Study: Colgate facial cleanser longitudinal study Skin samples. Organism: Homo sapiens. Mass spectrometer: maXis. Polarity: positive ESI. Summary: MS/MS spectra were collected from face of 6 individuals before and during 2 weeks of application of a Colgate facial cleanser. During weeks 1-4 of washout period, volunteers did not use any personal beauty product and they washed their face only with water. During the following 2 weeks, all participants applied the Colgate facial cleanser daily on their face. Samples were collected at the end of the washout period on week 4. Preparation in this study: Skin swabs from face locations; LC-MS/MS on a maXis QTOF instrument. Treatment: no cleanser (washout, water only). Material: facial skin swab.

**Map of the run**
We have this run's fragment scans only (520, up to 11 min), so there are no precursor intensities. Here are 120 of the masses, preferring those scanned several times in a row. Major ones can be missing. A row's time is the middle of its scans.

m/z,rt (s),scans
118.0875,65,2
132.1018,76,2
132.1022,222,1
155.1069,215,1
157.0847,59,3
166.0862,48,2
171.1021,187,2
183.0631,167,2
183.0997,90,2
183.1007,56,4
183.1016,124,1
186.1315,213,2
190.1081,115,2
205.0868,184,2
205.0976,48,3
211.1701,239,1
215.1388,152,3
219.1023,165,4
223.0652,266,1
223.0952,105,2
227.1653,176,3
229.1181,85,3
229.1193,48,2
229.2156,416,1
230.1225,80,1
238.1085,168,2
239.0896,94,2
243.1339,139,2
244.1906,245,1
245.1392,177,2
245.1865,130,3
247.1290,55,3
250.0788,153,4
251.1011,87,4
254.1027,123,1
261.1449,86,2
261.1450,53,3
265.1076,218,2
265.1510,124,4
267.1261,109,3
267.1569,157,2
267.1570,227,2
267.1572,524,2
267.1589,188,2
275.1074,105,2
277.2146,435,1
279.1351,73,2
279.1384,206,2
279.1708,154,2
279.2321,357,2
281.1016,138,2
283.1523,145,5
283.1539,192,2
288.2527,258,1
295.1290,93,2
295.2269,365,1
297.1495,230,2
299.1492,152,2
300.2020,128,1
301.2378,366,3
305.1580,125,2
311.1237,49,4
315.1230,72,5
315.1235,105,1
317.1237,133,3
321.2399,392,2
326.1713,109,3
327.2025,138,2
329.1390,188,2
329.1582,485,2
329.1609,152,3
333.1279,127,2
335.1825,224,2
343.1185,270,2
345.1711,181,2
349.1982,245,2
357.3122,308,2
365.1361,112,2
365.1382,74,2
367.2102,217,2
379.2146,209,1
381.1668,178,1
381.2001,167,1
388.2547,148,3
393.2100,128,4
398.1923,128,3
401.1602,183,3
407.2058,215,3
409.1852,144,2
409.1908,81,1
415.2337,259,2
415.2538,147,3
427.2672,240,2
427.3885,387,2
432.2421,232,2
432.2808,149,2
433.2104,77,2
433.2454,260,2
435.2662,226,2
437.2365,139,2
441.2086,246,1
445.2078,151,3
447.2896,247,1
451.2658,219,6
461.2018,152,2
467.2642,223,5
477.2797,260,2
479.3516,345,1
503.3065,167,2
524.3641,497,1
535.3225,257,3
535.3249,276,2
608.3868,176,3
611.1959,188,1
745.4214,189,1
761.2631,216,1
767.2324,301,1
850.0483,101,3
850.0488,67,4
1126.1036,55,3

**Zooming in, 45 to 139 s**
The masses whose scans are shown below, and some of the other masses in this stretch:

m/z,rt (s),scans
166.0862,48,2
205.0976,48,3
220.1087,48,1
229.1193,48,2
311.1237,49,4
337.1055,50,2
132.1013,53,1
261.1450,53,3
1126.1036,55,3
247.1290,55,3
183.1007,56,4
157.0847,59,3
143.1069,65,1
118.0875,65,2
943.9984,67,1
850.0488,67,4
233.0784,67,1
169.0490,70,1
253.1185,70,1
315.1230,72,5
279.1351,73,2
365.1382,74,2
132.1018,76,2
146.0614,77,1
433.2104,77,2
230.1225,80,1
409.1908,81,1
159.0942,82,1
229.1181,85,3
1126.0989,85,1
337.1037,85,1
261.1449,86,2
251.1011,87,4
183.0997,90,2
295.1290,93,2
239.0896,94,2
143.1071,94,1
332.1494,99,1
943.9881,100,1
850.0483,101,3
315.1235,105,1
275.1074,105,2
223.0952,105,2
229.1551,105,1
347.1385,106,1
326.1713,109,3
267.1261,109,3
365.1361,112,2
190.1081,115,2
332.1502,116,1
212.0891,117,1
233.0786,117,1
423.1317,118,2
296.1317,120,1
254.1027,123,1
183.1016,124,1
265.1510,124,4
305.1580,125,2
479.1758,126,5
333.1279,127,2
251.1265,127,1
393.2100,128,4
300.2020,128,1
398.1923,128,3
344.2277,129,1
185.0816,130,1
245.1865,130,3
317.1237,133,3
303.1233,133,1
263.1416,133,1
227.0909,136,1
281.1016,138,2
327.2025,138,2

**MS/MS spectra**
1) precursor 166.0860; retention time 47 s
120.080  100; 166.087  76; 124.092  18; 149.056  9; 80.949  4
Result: Likely formula C9H11NO2 ([M+H]+, ion C9H12NO2+). Confidence 0.98.
Structure candidates for C9H11NO2 [M+H]+, most likely first: Phenylalanine, NC(Cc1ccccc1)C(=O)O 36%; not listed 64%
Fragment ions: 120.080 C8H10N+ (CH2O2 lost); 166.087 precursor

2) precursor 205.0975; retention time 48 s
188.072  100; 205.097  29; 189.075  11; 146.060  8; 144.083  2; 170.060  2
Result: Composition C11H13N2O2+; not identified further. Confidence 1.00. Class: Indoles and derivatives.
Fragment ions: 146.060 C9H8NO+ (C2H5NO lost); 188.072 C11H10NO2+ (NH3 lost); 205.097 precursor

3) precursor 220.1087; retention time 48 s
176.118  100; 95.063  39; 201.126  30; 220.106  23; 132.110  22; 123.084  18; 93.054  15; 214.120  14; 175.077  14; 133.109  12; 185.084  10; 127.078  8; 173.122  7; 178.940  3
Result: Losses from the precursor: CO2 to 176.118.

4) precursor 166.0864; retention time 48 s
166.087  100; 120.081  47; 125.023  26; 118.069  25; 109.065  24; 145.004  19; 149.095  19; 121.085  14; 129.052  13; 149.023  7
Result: Likely formula C9H11NO2 ([M+H]+, ion C9H12NO2+).

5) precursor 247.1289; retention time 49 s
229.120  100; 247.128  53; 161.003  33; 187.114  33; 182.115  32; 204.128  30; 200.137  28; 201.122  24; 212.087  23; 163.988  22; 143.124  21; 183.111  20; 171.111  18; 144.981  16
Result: Composition C10H19N2O5+; not identified further. A better scan would help confirm this.

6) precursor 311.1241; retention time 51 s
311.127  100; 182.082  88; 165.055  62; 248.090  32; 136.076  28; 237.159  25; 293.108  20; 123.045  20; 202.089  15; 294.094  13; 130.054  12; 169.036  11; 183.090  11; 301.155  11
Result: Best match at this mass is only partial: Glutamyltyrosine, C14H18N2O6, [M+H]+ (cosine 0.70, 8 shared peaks). Losses from the precursor: C5H7NO3 to 182.082.

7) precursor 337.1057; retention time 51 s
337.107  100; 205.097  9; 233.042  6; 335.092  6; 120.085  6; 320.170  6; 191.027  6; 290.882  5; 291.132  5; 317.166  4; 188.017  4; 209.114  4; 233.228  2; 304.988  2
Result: Tentative composition C18H18NaO5+. Another ion of the same compound would help confirm this.

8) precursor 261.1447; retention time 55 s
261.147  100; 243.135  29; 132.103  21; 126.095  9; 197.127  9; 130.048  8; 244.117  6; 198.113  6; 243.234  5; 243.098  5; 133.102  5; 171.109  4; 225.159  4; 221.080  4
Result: Losses from the precursor: NH3 to 244.117, H2O to 243.135, C5H7NO3 to 132.103. Fragments with one fitting formula: 132.103 C6H14NO2+.

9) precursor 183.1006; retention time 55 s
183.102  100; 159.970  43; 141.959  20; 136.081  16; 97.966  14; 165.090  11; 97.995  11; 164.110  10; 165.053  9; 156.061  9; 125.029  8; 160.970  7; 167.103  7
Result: Tentative composition C10H15O3+. A better scan would help confirm this.

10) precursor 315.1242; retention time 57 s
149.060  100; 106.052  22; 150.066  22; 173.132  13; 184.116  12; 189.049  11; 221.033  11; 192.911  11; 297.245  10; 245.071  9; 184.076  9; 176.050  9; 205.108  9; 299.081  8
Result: Tentative composition C18H19O5+. A better scan would help confirm this.

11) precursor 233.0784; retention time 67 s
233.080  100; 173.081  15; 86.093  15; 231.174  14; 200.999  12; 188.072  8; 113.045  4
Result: Composition C11H14NaO4+; not identified further. A better scan would help confirm this.

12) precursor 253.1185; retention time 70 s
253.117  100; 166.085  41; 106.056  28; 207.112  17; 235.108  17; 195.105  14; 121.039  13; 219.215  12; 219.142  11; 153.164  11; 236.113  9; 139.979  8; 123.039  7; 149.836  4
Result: Tentative composition C12H17N2O4+. Confidence 0.61.
Fragment ions: 121.039 C6H5N2O+; 123.039 C2H7N2O4+; 166.085 C9H12NO2+ (C3H5NO2 lost); 207.112 C11H15N2O2+ (CH2O2 lost); 235.108 C12H15N2O3+ (H2O lost); 253.117 precursor

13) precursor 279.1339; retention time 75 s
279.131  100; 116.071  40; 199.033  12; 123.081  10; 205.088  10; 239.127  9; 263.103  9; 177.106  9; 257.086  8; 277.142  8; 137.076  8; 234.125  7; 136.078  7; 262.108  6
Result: Tentatively tyrosyl-proline, NC(Cc1ccc(O)cc1)C(=O)N1CCCC1C(=O)O or a related isomer (C14H18N2O4, [M+H]+). Confidence 0.51.
Structure candidates for C14H18N2O4 [M+H]+, most likely first: tyrosyl-proline, NC(Cc1ccc(O)cc1)C(=O)N1CCCC1C(=O)O 36%; not listed 64%
Fragment ions: 116.071 C5H10NO2+; 123.081 C8H11O+; 239.127 C13H19O4+ (CN2 lost); 262.108 C14H16NO4+ (NH3 lost); 263.103 C13H15N2O4+ (CH4 lost); 279.131 precursor

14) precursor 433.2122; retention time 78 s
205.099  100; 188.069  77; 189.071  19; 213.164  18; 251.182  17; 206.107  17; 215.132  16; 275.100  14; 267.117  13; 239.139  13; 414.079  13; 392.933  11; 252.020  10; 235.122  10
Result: Tentative composition C26H29N2O4+. A better scan would help confirm this. Confidence 0.68.
Fragment ions: 188.069 C11H10NO2+; 205.099 C16H13+; 213.164 C16H21+; 235.122 C16H15N2+; 239.139 C12H19N2O3+; 267.117 C21H15+; 275.100 C14H15N2O4+

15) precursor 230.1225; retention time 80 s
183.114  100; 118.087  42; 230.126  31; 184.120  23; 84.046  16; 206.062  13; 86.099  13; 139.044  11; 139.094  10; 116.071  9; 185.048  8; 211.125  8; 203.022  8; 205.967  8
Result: Fragments with one fitting formula: 118.087 C5H12NO2+, 116.071 C5H10NO2+.

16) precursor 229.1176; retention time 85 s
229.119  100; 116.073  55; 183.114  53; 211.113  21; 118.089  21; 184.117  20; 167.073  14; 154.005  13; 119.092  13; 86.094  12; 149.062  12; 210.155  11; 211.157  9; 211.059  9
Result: Likely formula C10H16N2O4 ([M+H]+, ion C10H17N2O4+).

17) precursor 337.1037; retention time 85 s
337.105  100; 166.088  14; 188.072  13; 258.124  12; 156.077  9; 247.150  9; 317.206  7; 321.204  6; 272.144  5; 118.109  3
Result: Tentative composition C18H18NaO5+. Another ion of the same compound would help confirm this.

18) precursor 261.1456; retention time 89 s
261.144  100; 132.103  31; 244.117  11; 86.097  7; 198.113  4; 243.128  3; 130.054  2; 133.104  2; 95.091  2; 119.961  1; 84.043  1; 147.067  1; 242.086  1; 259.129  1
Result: Tentatively gamma-Glutamylleucine, CC(C)CC(NC(=O)CCC(N)C(=O)O)C(=O)O or a related isomer (C11H20N2O5, [M+H]+). Confidence 0.64.
Fragment ions: 84.043 C4H6NO+; 86.097 C5H12N+; 132.103 C6H14NO2+; 198.113 C10H16NO3+ (CH5NO2 lost); 244.117 C11H18NO5+ (NH3 lost); 261.144 precursor

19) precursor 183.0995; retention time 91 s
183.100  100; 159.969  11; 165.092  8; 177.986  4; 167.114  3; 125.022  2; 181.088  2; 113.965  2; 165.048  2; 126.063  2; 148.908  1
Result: Tentative composition C10H15O3+. A better scan would help confirm this.

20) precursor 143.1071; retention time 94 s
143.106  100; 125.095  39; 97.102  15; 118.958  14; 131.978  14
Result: Likely formula C8H14O2 ([M+H]+, ion C8H15O2+). Confidence 0.78.
Fragment ions: 97.102 C7H13+ (CH2O2 lost); 125.095 C8H13O+ (H2O lost); 143.106 precursor

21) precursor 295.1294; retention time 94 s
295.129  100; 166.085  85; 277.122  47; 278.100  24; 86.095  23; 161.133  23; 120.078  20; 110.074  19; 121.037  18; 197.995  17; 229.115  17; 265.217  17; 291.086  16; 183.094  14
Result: Tentatively Glutamylphenylalanine, NC(CCC(=O)NC(Cc1ccccc1)C(=O)O)C(=O)O (C14H18N2O5, [M+H]+). Confidence 0.58. Class: Carboxylic acids and derivatives.
Structure candidates for C14H18N2O5 [M+H]+, most likely first: Glutamylphenylalanine, NC(CCC(=O)NC(Cc1ccccc1)C(=O)O)C(=O)O 58%; CC(=O)NC(CO)C(=O)NC(Cc1ccccc1)C(=O)O 5%; not listed 37%
Fragment ions: 161.133 C12H17+; 166.085 C9H12NO2+; 278.100 C14H16NO5+ (NH3 lost); 295.129 precursor

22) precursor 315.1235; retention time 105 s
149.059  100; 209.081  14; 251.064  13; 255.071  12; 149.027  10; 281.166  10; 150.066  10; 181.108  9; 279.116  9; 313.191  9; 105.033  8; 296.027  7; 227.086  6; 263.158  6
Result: Tentatively Diethylene glycol dibenzoate, O=C(OCCOCCOC(=O)c1ccccc1)c1ccccc1 (C18H18O5, [M+H]+). Confidence 0.52.
Structure candidates for C18H18O5 [M+H]+, most likely first: Diethylene glycol dibenzoate, O=C(OCCOCCOC(=O)c1ccccc1)c1ccccc1 52%; not listed 48%
Fragment ions: 105.033 C7H5O+; 149.059 C9H9O2+; 209.081 C11H13O4+

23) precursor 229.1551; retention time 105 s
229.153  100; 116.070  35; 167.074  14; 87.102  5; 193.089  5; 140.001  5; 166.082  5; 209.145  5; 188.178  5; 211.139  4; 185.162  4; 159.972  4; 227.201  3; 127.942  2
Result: Composition C11H21N2O3+; not identified further. A better scan would help confirm this.

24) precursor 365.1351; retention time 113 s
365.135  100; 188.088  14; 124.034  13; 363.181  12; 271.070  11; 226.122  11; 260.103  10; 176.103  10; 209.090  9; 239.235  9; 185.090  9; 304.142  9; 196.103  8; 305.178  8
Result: Tentative composition C20H22NaO5+. Another ion of the same compound would help confirm this.

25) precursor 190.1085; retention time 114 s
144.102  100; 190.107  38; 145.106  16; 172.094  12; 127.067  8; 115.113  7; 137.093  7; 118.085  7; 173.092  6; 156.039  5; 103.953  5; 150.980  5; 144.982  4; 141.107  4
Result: Tentative composition C8H16NO4+. A better scan would help confirm this. Confidence 0.88.
Fragment ions: 118.085 C5H12NO2+ (C3H4O2 lost); 144.102 C7H14NO2+ (CH2O2 lost); 190.107 precursor

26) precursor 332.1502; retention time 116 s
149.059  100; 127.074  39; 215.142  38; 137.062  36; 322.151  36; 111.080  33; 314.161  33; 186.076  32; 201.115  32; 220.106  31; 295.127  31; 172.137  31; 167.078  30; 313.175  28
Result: Tentative composition C18H22NO5+. A better scan would help confirm this.

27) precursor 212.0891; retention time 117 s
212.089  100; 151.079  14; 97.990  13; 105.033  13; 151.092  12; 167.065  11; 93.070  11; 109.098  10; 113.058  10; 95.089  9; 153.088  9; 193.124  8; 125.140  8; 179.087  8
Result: Tentative composition C8H15NNaO4+. A better scan would help confirm this.

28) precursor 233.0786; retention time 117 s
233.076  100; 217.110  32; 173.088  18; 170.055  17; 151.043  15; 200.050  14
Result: Tentative composition C11H14NaO4+. A better scan would help confirm this.

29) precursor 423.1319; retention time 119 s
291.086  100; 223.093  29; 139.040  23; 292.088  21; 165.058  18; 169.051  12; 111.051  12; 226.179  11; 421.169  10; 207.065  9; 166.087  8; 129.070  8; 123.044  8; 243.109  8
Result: Candidate ion formulas, none certain: C18H23N4O6S+ 0.12. Fragments with one fitting formula: 129.070 C10H9+.

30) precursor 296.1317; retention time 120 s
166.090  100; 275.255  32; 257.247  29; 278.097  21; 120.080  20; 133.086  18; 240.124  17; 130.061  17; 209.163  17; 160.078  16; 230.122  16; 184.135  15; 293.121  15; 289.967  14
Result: Tentative composition C15H22NO3S+. A better scan would help confirm this.

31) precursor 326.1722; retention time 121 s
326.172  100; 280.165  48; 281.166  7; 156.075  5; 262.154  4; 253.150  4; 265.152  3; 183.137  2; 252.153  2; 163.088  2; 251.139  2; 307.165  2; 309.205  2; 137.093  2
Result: Tentative composition C20H24NO3+. A better scan would help confirm this.

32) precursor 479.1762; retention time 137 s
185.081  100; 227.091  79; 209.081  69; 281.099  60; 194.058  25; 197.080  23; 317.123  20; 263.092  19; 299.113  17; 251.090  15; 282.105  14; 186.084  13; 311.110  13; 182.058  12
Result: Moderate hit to Kelampayoside A, COc1cc(OC2OC(COC3OCC(O)(CO)C3O)C(O)C(O)C2O)cc(OC)c1OC; C20H30O13 as [M+H]+. The formula is firmer than the structure. The spectrum does not separate it from 2-[(3,4,5-trihydroxyoxan-2-yl)oxymethyl]-6-(3,4,5-trimethoxyphenoxy)oxane-3,4,5-triol (COc1cc(OC2OC(COC3OCC(O)C(O)C3O)C(O)C(O)C2O)cc(OC)c1OC).
Fragment ions: 185.081 C9H13O4+; 197.080 C10H13O4+; 209.081 C11H13O4+; 227.091 C11H15O5+; 251.090 C13H15O5+; 263.092 C14H15O5+; 299.113 C14H19O7+; 311.110 C15H19O7+

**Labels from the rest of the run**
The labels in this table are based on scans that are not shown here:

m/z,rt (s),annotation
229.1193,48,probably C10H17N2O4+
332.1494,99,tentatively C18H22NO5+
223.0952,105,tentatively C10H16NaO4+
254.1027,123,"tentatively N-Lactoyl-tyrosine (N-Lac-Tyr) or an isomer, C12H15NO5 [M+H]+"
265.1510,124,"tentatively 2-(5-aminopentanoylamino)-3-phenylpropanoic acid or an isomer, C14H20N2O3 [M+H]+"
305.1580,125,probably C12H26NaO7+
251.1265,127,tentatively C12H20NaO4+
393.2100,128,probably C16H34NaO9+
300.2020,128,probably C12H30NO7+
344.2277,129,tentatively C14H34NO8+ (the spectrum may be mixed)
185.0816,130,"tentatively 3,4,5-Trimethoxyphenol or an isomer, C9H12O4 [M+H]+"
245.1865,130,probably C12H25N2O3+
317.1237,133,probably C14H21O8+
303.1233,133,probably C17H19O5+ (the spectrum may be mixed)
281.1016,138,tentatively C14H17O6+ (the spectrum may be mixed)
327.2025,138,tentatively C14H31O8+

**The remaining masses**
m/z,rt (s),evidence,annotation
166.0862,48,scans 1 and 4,probably C9H11NO2 [M+H]+
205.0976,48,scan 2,C11H13N2O2+
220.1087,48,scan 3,unassigned
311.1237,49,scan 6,unassigned
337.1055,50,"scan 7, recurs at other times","tentatively C18H18NaO5+ (perhaps background, or a peak's tail)"
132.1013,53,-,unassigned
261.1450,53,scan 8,unassigned
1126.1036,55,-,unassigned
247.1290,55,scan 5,probably C10H19N2O5+
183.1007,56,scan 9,tentatively C10H15O3+
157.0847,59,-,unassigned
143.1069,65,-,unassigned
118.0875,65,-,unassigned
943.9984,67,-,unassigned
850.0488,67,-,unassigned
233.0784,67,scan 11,probably C11H14NaO4+
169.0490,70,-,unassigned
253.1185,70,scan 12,tentatively C12H17N2O4+
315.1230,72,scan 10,tentatively C18H19O5+
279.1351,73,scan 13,"tentatively tyrosyl-proline or an isomer, C14H18N2O4 [M+H]+"
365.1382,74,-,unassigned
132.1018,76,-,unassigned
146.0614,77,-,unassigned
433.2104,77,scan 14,tentatively C26H29N2O4+
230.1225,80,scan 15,unassigned
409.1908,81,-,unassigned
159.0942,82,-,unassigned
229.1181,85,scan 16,probably C10H16N2O4 [M+H]+
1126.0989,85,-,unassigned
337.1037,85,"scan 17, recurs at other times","tentatively C18H18NaO5+ (perhaps background, or a peak's tail)"
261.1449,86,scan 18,"tentatively gamma-Glutamylleucine or an isomer, C11H20N2O5 [M+H]+"
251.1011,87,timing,probably [M+Na]+ of the molecule that gives 229.1181 (C10H16N2O4)
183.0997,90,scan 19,tentatively C10H15O3+
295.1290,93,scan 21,"tentatively Glutamylphenylalanine, C14H18N2O5 [M+H]+"
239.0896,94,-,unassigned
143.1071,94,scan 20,probably C8H14O2 [M+H]+
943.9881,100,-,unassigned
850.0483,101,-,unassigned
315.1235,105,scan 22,"tentatively Diethylene glycol dibenzoate, C18H18O5 [M+H]+, usually a lab contaminant"
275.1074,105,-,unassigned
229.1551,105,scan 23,probably C11H21N2O3+
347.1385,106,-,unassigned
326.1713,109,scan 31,tentatively C20H24NO3+
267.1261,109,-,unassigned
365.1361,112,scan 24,tentatively C20H22NaO5+
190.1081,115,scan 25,tentatively C8H16NO4+
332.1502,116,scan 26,tentatively C18H22NO5+
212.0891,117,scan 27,tentatively C8H15NNaO4+
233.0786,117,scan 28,tentatively C11H14NaO4+
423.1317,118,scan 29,unassigned
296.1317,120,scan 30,tentatively C15H22NO3S+
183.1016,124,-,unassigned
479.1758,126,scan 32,"tentatively Kelampayoside A or an isomer, C20H30O13 [M+H]+"
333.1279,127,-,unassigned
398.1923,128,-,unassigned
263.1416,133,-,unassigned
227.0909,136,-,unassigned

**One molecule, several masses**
- At 85 s, 2 masses probably come from one molecule, C10H16N2O4: 229.1181 [M+H]+ and 251.1011 [M+Na]+.